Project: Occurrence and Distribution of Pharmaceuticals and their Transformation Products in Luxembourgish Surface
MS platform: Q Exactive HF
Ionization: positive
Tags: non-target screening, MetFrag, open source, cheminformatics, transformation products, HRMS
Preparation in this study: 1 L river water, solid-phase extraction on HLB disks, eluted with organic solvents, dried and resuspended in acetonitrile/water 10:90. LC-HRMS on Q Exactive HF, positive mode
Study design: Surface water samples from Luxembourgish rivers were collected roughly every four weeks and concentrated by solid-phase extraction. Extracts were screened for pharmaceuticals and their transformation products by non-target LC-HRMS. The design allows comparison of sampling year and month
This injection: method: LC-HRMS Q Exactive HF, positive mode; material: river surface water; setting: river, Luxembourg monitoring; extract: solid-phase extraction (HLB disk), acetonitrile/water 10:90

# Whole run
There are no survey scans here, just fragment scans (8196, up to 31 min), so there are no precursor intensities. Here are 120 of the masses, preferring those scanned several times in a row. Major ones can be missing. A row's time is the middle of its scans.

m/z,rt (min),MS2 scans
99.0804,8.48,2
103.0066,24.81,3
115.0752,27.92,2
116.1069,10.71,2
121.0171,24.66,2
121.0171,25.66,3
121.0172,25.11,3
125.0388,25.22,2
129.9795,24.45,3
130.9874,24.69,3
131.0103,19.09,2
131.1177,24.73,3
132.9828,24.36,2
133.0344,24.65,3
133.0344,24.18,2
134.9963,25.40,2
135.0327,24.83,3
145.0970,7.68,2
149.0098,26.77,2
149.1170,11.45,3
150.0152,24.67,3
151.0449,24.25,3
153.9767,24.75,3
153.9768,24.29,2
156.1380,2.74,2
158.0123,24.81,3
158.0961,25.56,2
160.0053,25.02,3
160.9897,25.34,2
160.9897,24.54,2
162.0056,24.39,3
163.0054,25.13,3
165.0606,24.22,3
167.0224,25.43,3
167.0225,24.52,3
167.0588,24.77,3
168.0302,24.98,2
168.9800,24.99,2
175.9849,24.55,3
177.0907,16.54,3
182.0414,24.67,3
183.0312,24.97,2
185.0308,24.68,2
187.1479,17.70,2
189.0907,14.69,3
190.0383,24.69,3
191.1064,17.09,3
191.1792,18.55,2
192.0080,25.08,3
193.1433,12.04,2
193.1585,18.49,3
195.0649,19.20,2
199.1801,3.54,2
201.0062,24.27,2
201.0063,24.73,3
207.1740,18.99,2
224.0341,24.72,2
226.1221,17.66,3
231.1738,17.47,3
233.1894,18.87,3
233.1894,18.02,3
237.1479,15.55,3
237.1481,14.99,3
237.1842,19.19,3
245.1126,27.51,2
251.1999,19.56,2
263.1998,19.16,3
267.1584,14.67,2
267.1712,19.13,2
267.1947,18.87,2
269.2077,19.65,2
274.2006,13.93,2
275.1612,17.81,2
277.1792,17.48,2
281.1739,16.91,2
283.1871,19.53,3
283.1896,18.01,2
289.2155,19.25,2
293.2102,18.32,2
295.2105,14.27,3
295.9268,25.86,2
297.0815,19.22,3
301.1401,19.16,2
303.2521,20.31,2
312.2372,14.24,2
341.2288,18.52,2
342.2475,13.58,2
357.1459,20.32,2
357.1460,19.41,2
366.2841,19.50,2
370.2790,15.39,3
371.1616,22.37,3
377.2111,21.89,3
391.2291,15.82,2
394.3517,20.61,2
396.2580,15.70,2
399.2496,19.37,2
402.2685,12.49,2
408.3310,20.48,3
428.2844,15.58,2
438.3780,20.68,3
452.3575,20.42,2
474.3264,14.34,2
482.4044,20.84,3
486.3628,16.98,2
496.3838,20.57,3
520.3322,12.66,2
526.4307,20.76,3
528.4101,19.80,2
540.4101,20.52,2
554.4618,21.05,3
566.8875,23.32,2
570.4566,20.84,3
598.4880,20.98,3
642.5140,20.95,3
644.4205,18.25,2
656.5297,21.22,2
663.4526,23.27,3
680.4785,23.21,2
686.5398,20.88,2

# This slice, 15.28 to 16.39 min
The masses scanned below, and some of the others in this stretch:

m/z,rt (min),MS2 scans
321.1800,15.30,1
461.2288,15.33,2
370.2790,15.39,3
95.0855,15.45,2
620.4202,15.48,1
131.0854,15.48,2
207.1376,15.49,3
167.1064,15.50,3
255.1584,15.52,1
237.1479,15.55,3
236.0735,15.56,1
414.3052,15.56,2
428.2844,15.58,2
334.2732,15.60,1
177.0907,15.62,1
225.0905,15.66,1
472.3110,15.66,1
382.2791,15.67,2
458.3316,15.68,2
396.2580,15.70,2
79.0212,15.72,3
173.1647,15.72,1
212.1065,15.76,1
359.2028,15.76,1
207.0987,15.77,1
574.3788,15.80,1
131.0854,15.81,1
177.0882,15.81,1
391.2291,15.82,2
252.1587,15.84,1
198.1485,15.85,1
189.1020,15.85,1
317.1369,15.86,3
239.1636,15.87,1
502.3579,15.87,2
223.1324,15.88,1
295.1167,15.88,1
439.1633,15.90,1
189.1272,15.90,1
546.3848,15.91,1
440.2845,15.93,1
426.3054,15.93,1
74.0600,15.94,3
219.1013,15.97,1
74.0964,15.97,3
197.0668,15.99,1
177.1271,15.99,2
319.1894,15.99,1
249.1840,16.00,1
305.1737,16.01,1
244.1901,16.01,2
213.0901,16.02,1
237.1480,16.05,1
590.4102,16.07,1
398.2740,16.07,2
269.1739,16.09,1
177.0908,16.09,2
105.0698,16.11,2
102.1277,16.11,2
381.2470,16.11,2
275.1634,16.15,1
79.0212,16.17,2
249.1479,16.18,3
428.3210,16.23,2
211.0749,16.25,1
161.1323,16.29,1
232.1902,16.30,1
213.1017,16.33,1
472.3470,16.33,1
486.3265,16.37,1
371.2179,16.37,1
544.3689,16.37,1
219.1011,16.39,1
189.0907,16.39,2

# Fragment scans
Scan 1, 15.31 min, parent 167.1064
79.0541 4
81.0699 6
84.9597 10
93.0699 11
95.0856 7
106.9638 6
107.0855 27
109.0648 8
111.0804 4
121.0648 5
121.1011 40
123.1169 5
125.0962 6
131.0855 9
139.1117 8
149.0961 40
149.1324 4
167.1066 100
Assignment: Composition C10H15O2+; not identified further. (p = 1.00).
Assigned peaks:
  m/z 167.1066 C10H15O2+ (precursor)
  m/z 149.0961 C10H13O+
  m/z 139.1117 C9H15O+
  m/z 131.0855 C10H11+
  m/z 125.0962 C8H13O+
  m/z 123.1169 C9H15+
  m/z 121.1011 C9H13+
  m/z 121.0648 C8H9O+
  m/z 111.0804 C7H11O+
  m/z 109.0648 C7H9O+
  m/z 107.0855 C8H11+
  m/z 95.0856 C7H11+
  m/z 93.0699 C7H9+
  m/z 81.0699 C6H9+
  m/z 79.0541 C6H7+

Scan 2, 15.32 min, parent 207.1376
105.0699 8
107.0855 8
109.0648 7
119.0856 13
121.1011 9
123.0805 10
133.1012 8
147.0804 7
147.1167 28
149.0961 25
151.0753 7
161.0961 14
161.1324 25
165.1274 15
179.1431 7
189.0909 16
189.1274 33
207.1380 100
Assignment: Composition C13H19O2+; not identified further. (p = 1.00).
Assigned peaks:
  m/z 207.1380 C13H19O2+ (precursor)
  m/z 189.1274 C13H17O+
  m/z 179.1431 C12H19O+
  m/z 165.1274 C11H17O+
  m/z 161.1324 C12H17+
  m/z 161.0961 C11H13O+
  m/z 151.0753 C9H11O2+
  m/z 149.0961 C10H13O+
  m/z 147.1167 C11H15+
  m/z 147.0804 C10H11O+
  m/z 133.1012 C10H13+
  m/z 123.0805 C8H11O+
  m/z 121.1011 C9H13+
  m/z 119.0856 C9H11+
  m/z 109.0648 C7H9O+
  m/z 107.0855 C8H11+
  m/z 105.0699 C8H9+

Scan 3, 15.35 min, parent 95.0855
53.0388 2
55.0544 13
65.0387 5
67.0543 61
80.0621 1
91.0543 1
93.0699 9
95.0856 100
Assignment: Composition C7H11+; not identified further. (p = 1.00).
Assigned peaks:
  m/z 95.0856 C7H11+ (precursor)
  m/z 67.0543 C5H7+
  m/z 65.0387 C5H5+
  m/z 55.0544 C4H7+

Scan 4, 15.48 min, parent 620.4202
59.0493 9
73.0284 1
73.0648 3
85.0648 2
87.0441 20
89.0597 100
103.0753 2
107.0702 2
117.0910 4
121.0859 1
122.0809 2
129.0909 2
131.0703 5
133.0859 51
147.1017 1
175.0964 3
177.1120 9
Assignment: Ion C28H62NO13+, likely [M+NH4]+ of C28H58O13; structure open. (p = 0.95). Likely class: Organooxygen compounds.
Assigned peaks:
  m/z 177.1120 C8H17O4+
  m/z 133.0859 C6H13O3+
  m/z 131.0703 C6H11O3+
  m/z 117.0910 C6H13O2+
  m/z 89.0597 C4H9O2+
  m/z 87.0441 C4H7O2+
  m/z 59.0493 C3H7O+

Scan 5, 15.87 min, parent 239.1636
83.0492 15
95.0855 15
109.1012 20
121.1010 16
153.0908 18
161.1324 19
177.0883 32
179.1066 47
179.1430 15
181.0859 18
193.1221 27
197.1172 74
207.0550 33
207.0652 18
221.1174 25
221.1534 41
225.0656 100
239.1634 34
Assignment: Ion C14H23O3+, likely [M+H]+ of C14H22O3; structure open. (p = 0.82).
Assigned peaks:
  m/z 239.1634 C14H23O3+ (precursor)
  m/z 221.1534 C14H21O2+
  m/z 197.1172 C11H17O3+
  m/z 193.1221 C12H17O2+
  m/z 181.0859 C10H13O3+
  m/z 179.1430 C12H19O+
  m/z 179.1066 C11H15O2+
  m/z 161.1324 C12H17+
  m/z 153.0908 C9H13O2+
  m/z 121.1010 C9H13+
  m/z 109.1012 C8H13+
  m/z 95.0855 C7H11+
  m/z 83.0492 C5H7O+

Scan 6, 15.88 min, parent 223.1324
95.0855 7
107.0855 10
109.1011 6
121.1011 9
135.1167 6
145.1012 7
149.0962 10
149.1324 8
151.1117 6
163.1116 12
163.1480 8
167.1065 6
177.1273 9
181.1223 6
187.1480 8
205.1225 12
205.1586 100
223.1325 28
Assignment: Composition C13H19O3+; not identified further.

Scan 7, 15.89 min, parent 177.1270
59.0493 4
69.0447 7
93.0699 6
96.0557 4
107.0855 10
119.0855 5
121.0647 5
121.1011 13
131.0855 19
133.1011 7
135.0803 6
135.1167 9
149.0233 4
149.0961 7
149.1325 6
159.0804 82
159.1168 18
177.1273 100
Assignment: Composition C12H17O+; not identified further.

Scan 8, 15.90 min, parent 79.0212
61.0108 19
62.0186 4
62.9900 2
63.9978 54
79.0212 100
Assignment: Dimethyl sulfoxide, C[S+](C)[O-]; C2H6OS, [M+H]+. No standard was run. (p = 0.90).
Candidates for C2H6OS [M+H]+, with the chance of each:
  Dimethyl sulfoxide, C[S+](C)[O-]: 0.90
  other: 0.10
Assigned peaks:
  m/z 79.0212 C2H7OS+ (precursor)
  m/z 61.0108 C2H5S+

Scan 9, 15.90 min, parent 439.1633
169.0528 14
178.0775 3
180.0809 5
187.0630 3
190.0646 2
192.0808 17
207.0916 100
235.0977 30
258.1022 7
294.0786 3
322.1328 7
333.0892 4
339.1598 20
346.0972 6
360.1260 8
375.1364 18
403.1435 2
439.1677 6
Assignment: Ion C22H24ClN6O2+, likely [M+H]+ of C22H23ClN6O2; structure open. (p = 0.98). Likely class: Azoles.
Candidates for C22H23ClN6O2 [M+H]+, with the chance of each:
  CCCC(O)c1nc(Cl)c(CO)n1Cc1ccc(-c2ccccc2-c2nn[nH]n2)cc1: 0.16
  CC(O)CCc1nc(Cl)c(CO)n1Cc1ccc(-c2ccccc2-c2nn[nH]n2)cc1: 0.14
  other: 0.70
Assigned peaks:
  m/z 439.1677 C22H24ClN6O2+ (precursor)
  m/z 333.0892 C19H14ClN4+
  m/z 322.1328 C16H21ClN3O2+
  m/z 258.1022 C17H12N3+
  m/z 235.0977 C14H11N4+
  m/z 207.0916 C14H11N2+
  m/z 192.0808 C14H10N+
  m/z 180.0809 C13H10N+
  m/z 169.0528 C8H10ClN2+

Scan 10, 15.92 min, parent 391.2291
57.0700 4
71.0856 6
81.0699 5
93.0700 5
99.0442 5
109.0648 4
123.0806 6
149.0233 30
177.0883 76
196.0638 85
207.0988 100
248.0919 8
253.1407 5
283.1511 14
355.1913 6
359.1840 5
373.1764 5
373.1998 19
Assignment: Likely Hexa(methoxymethyl)melamine, COCN(COC)c1nc(N(COC)COC)nc(N(COC)COC)n1 or a close isomer (C15H30N6O6, [M+H]+). (p = 0.79). Likely class: Organonitrogen compounds.
Candidates for C15H30N6O6 [M+H]+, with the chance of each:
  Hexa(methoxymethyl)melamine, COCN(COC)c1nc(N(COC)COC)nc(N(COC)COC)n1: 0.40
  other: 0.60
Assigned peaks:
  m/z 283.1511 C13H21N3O4+•
  m/z 253.1407 C9H21N2O6+
  m/z 207.0988 C8H11N6O+
  m/z 196.0638 C12H8N2O+•
  m/z 177.0883 C7H9N6+
  m/z 149.0233 C8H5O3+
  m/z 123.0806 C8H11O+
  m/z 109.0648 C7H9O+
  m/z 99.0442 C5H7O2+
  m/z 93.0700 C7H9+
  m/z 81.0699 C6H9+
  m/z 71.0856 C5H11+
  m/z 57.0700 C4H9+

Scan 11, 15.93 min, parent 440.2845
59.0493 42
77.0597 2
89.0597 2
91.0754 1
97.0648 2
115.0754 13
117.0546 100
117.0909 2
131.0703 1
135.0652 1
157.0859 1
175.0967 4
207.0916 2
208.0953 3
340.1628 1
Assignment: Ion C20H42NO9+, likely [M+NH4]+ of C20H38O9; structure open. (p = 0.85).
Assigned peaks:
  m/z 117.0546 C5H9O3+
  m/z 115.0754 C6H11O2+
  m/z 59.0493 C3H7O+

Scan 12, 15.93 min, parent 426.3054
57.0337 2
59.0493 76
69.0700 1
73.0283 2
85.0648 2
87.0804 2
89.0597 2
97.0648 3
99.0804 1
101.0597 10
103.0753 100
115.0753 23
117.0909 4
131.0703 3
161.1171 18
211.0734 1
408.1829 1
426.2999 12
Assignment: Ion C20H44NO8+, likely [M+NH4]+ of C20H40O8; structure open. (p = 0.82).
Assigned peaks:
  m/z 161.1171 C8H17O3+
  m/z 117.0909 C6H13O2+
  m/z 115.0753 C6H11O2+
  m/z 103.0753 C5H11O2+
  m/z 101.0597 C5H9O2+
  m/z 59.0493 C3H7O+

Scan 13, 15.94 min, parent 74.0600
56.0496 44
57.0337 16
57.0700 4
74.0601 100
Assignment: Ion C3H8NO+, likely [M+H]+ of C3H7NO; structure open. (p = 0.92).
Candidates for C3H7NO [M+H]+, with the chance of each:
  Aminoacetone, CC(=O)CN: 0.32
  other: 0.68
Assigned peaks:
  m/z 74.0601 C3H8NO+ (precursor)
  m/z 57.0337 C3H5O+
  m/z 56.0496 C3H6N+

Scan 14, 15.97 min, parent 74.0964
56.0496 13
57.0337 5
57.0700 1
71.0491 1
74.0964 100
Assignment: Tentative composition C4H12N+. May be an in-source fragment.

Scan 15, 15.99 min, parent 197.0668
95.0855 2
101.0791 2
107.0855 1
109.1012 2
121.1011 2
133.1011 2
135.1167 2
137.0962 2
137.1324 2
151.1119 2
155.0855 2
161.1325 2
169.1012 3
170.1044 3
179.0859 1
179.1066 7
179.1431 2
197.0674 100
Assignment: Not annotated.

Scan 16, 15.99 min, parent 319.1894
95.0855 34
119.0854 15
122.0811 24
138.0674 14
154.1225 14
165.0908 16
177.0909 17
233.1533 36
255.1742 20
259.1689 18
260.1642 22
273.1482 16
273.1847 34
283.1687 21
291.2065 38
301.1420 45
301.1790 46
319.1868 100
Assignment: Mass differences fit H2O to 301.1790, 2 H2O to 283.1687, CH2O2 to 273.1847, CH2O2 + H2O to 255.1742. Low-mass fragments fit 119.0854 C9H11+, 95.0855 C7H11+.

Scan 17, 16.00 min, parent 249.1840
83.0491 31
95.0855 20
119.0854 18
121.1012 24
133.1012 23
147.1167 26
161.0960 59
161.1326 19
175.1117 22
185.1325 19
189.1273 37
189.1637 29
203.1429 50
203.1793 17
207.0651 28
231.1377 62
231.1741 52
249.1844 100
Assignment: Composition C16H25O2+; not identified further. (p = 1.00).
Assigned peaks:
  m/z 249.1844 C16H25O2+ (precursor)
  m/z 231.1741 C16H23O+
  m/z 203.1793 C15H23+
  m/z 203.1429 C14H19O+
  m/z 189.1637 C14H21+
  m/z 189.1273 C13H17O+
  m/z 185.1325 C14H17+
  m/z 175.1117 C12H15O+
  m/z 161.1326 C12H17+
  m/z 161.0960 C11H13O+
  m/z 147.1167 C11H15+
  m/z 133.1012 C10H13+
  m/z 121.1012 C9H13+
  m/z 119.0854 C9H11+
  m/z 95.0855 C7H11+
  m/z 83.0491 C5H7O+

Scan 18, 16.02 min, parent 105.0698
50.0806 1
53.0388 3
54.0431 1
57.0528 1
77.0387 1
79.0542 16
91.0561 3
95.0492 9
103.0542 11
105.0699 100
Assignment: Composition C8H9+; not identified further.

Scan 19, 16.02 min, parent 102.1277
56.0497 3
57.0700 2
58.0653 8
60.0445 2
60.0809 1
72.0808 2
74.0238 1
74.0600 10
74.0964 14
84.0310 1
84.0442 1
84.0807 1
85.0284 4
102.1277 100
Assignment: Tentatively Triethylamine, CCN(CC)CC (C6H15N, [M+H]+). (p = 0.56). Likely class: Organonitrogen compounds.
Candidates for C6H15N [M+H]+, with the chance of each:
  Triethylamine, CCN(CC)CC: 0.56
  other: 0.44
Assigned peaks:
  m/z 102.1277 C6H16N+ (precursor)
  m/z 74.0964 C4H12N+
  m/z 72.0808 C4H10N+
  m/z 60.0809 C3H10N+
  m/z 58.0653 C3H8N+
  m/z 57.0700 C4H9+

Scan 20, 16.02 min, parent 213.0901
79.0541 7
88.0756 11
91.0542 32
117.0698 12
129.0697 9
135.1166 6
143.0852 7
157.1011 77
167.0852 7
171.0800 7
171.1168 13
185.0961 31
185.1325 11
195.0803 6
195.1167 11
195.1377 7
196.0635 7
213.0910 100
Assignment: Ion C14H13O2+, likely [M+H]+ of C14H12O2; structure open. (p = 0.75).
Assigned peaks:
  m/z 213.0910 C14H13O2+ (precursor)
  m/z 195.0803 C14H11O+
  m/z 185.0961 C13H13O+
  m/z 171.0800 C12H11O+
  m/z 167.0852 C13H11+
  m/z 157.1011 C12H13+
  m/z 143.0852 C11H11+
  m/z 129.0697 C10H9+
  m/z 117.0698 C9H9+
  m/z 91.0542 C7H7+
  m/z 79.0541 C6H7+

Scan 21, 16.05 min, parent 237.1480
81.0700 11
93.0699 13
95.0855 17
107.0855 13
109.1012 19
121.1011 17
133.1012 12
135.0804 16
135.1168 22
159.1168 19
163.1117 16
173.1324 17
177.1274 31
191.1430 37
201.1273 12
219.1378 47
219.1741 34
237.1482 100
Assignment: Ion C14H21O3+, likely [M+H]+ of C14H20O3; structure open. (p = 0.77).
Assigned peaks:
  m/z 237.1482 C14H21O3+ (precursor)
  m/z 219.1378 C14H19O2+
  m/z 201.1273 C14H17O+
  m/z 191.1430 C13H19O+
  m/z 177.1274 C12H17O+
  m/z 173.1324 C13H17+
  m/z 163.1117 C11H15O+
  m/z 159.1168 C12H15+
  m/z 135.1168 C10H15+
  m/z 135.0804 C9H11O+
  m/z 133.1012 C10H13+
  m/z 121.1011 C9H13+
  m/z 109.1012 C8H13+
  m/z 107.0855 C8H11+
  m/z 95.0855 C7H11+
  m/z 93.0699 C7H9+
  m/z 81.0700 C6H9+

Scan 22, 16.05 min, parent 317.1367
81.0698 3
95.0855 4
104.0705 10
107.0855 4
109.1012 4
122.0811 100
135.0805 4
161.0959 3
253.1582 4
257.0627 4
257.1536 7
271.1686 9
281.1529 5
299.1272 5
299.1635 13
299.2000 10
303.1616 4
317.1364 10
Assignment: Tentative composition C16H22NaO5+. Another ion of the same compound would help confirm this. Some main peaks are unassigned, so the spectrum may be mixed.

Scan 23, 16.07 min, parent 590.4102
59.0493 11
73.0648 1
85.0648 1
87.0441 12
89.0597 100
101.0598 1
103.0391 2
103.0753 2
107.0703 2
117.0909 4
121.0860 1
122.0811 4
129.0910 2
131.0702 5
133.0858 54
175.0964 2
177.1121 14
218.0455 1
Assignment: Ion C27H60NO12+, likely [M+NH4]+ of C27H56O12; structure open. (p = 0.76). Likely class: Organooxygen compounds.
Candidates for C27H56O12 [M+NH4]+, with the chance of each:
  CC(CO)OCC(C)OCC(C)OCC(C)OCC(C)OCCOCCOCCOCCOCCOCCO (in silico): 0.13
  CCC(C)COCCOCCOCCOCCOCCOCCOCCOCCOCCOCCOCCO: 0.07
  CCCCCOCCOCCOCCOCCOCCOCCOCCOCCOCCOCCOCCO: 0.03
  other: 0.77
Assigned peaks:
  m/z 177.1121 C8H17O4+
  m/z 133.0858 C6H13O3+
  m/z 131.0702 C6H11O3+
  m/z 117.0909 C6H13O2+
  m/z 89.0597 C4H9O2+
  m/z 87.0441 C4H7O2+
  m/z 59.0493 C3H7O+

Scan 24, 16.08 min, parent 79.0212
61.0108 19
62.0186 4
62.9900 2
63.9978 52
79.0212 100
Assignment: Dimethyl sulfoxide, C[S+](C)[O-]; C2H6OS, [M+H]+. No standard was run. (p = 0.90).
Candidates for C2H6OS [M+H]+, with the chance of each:
  Dimethyl sulfoxide, C[S+](C)[O-]: 0.90
  other: 0.10
Assigned peaks:
  m/z 79.0212 C2H7OS+ (precursor)
  m/z 61.0108 C2H5S+

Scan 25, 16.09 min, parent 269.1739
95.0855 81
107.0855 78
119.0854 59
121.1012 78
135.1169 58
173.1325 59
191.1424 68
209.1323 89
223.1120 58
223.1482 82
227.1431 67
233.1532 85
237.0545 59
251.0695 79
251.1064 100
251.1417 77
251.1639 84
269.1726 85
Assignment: Composition C15H25O4+; not identified further. (p = 0.99).
Candidates for C15H24O4 [M+H]+, with the chance of each:
  CC1CCC2C(C)(C)OC3OC4(C)CCC1C32OO4: 0.09
  Deoxydihydro-artemisinin, CC1CCC2C(C)C(O)OC3OC4(C)CCC1C32O4: 0.06
  other: 0.85
Assigned peaks:
  m/z 269.1726 C15H25O4+ (precursor)
  m/z 251.1639 C15H23O3+
  m/z 233.1532 C15H21O2+
  m/z 191.1424 C13H19O+
  m/z 173.1325 C13H17+
  m/z 135.1169 C10H15+
  m/z 121.1012 C9H13+
  m/z 119.0854 C9H11+
  m/z 107.0855 C8H11+
  m/z 95.0855 C7H11+

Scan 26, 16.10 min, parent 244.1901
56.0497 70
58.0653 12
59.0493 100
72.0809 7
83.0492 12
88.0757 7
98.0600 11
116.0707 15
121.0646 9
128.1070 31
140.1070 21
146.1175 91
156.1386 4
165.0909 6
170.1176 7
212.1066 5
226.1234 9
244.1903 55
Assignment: Tentatively CC(C)(O)CON1C(C)(C)CC(=O)CC1(C)C (C13H25NO3, [M+H]+). (p = 0.62).
Candidates for C13H25NO3 [M+H]+, with the chance of each:
  CC(C)(O)CON1C(C)(C)CC(=O)CC1(C)C: 0.62
  CC(C)(O)CON1CCC(=O)C(C)(C)C1(C)C: 0.07
  other: 0.31
Assigned peaks:
  m/z 244.1903 C13H26NO3+ (precursor)
  m/z 170.1176 C9H16NO2+
  m/z 156.1386 C9H18NO+
  m/z 146.1175 C7H16NO2+
  m/z 140.1070 C8H14NO+
  m/z 128.1070 C7H14NO+
  m/z 121.0646 C8H9O+
  m/z 116.0707 C5H10NO2+
  m/z 98.0600 C5H8NO+
  m/z 88.0757 C4H10NO+
  m/z 83.0492 C5H7O+
  m/z 72.0809 C4H10N+
  m/z 59.0493 C3H7O+
  m/z 58.0653 C3H8N+
  m/z 56.0497 C3H6N+

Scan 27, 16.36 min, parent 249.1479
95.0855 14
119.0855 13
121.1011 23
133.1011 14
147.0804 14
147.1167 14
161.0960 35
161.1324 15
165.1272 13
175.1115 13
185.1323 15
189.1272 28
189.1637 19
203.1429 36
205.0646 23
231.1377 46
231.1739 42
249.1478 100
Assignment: Ion C15H21O3+, likely [M+H]+ of C15H20O3; structure open. (p = 0.92). Likely class: Prenol lipids.
Assigned peaks:
  m/z 249.1478 C15H21O3+ (precursor)
  m/z 231.1377 C15H19O2+
  m/z 203.1429 C14H19O+
  m/z 189.1272 C13H17O+
  m/z 185.1323 C14H17+
  m/z 175.1115 C12H15O+
  m/z 165.1272 C11H17O+
  m/z 161.1324 C12H17+
  m/z 161.0960 C11H13O+
  m/z 147.1167 C11H15+
  m/z 147.0804 C10H11O+
  m/z 133.1011 C10H13+
  m/z 121.1011 C9H13+
  m/z 119.0855 C9H11+
  m/z 95.0855 C7H11+

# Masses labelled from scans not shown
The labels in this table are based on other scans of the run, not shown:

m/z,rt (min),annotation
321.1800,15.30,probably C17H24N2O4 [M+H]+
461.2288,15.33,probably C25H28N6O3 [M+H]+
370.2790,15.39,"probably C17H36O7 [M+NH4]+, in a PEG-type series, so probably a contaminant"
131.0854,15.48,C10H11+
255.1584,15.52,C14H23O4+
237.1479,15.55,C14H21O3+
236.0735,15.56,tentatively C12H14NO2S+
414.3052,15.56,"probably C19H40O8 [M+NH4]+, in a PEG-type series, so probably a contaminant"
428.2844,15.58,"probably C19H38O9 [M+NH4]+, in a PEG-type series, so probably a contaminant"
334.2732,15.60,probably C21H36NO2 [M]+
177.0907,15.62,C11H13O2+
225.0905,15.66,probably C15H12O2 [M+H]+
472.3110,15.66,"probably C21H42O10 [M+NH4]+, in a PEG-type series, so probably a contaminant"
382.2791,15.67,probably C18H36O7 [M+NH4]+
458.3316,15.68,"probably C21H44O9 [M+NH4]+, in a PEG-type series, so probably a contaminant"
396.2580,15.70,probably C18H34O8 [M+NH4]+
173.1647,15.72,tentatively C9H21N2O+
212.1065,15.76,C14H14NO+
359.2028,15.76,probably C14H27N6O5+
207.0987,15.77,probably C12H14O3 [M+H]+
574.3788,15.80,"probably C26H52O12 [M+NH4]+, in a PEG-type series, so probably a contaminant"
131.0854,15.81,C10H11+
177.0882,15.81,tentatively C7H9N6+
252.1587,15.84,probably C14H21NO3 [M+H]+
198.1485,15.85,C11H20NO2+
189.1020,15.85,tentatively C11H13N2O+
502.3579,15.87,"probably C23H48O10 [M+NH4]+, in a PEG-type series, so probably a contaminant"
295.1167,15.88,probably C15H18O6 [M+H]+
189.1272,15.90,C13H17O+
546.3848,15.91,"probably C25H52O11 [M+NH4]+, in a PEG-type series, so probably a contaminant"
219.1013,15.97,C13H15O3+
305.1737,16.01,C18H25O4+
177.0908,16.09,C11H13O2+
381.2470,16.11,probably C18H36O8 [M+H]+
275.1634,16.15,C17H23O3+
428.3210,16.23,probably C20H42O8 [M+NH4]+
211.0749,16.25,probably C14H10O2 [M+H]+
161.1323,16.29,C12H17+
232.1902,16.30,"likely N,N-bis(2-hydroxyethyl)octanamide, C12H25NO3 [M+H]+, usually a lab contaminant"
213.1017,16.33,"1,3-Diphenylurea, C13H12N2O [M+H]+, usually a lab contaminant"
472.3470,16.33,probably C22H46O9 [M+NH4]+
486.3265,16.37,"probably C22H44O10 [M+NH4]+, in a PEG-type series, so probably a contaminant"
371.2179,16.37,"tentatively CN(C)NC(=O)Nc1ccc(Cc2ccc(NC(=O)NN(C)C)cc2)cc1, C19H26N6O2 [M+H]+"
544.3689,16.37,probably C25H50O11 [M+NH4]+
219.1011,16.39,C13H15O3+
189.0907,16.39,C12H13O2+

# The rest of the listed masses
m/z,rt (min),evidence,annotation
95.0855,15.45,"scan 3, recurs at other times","C7H11+ (perhaps background, or a peak's tail)"
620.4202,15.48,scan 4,"probably C28H58O13 [M+NH4]+, in a PEG-type series, so probably a contaminant"
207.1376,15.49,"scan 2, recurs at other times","C13H19O2+ (perhaps background, or a peak's tail)"
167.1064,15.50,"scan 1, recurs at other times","C10H15O2+ (perhaps background, or a peak's tail)"
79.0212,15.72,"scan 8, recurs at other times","Dimethyl sulfoxide, C2H6OS [M+H]+, usually a lab contaminant (perhaps background, or a peak's tail)"
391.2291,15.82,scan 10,"likely Hexa(methoxymethyl)melamine or an isomer, C15H30N6O6 [M+H]+, usually a lab contaminant"
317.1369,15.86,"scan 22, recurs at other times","tentatively C16H22NaO5+ (the spectrum may be mixed) (perhaps background, or a peak's tail)"
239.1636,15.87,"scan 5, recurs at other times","probably C14H22O3 [M+H]+ (perhaps background, or a peak's tail)"
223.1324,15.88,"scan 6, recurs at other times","probably C13H19O3+ (perhaps background, or a peak's tail)"
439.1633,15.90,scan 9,probably C22H23ClN6O2 [M+H]+
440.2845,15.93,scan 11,probably C20H38O9 [M+NH4]+
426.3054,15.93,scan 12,probably C20H40O8 [M+NH4]+
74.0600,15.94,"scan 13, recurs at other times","probably C3H7NO [M+H]+ (perhaps background, or a peak's tail)"
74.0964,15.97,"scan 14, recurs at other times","tentatively C4H12N+ (perhaps background, or a peak's tail)"
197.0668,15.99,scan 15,no label
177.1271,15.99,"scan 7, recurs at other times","probably C12H17O+ (perhaps background, or a peak's tail)"
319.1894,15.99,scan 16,no label
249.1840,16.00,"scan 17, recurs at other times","C16H25O2+ (perhaps background, or a peak's tail)"
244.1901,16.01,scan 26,"tentatively CC(C)(O)CON1C(C)(C)CC(=O)CC1(C)C, C13H25NO3 [M+H]+, usually a lab contaminant"
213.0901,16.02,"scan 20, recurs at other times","probably C14H12O2 [M+H]+ (perhaps background, or a peak's tail)"
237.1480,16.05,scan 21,probably C14H20O3 [M+H]+
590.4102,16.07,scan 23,"probably C27H56O12 [M+NH4]+, in a PEG-type series, so probably a contaminant"
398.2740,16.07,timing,probably [M+NH4]+ of the molecule that gives 381.2470 (C18H36O8)
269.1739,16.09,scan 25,C15H25O4+
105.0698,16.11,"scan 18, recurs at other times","probably C8H9+ (perhaps background, or a peak's tail)"
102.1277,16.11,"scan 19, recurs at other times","tentatively Triethylamine, C6H15N [M+H]+, usually a lab contaminant (perhaps background, or a peak's tail)"
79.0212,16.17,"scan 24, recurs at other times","Dimethyl sulfoxide, C2H6OS [M+H]+, usually a lab contaminant (perhaps background, or a peak's tail)"
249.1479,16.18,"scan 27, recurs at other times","probably C15H20O3 [M+H]+ (perhaps background, or a peak's tail)"

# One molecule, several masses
- At 16.11 min, 2 masses probably come from one molecule, C18H36O8: 381.2470 [M+H]+ and 398.2740 [M+NH4]+.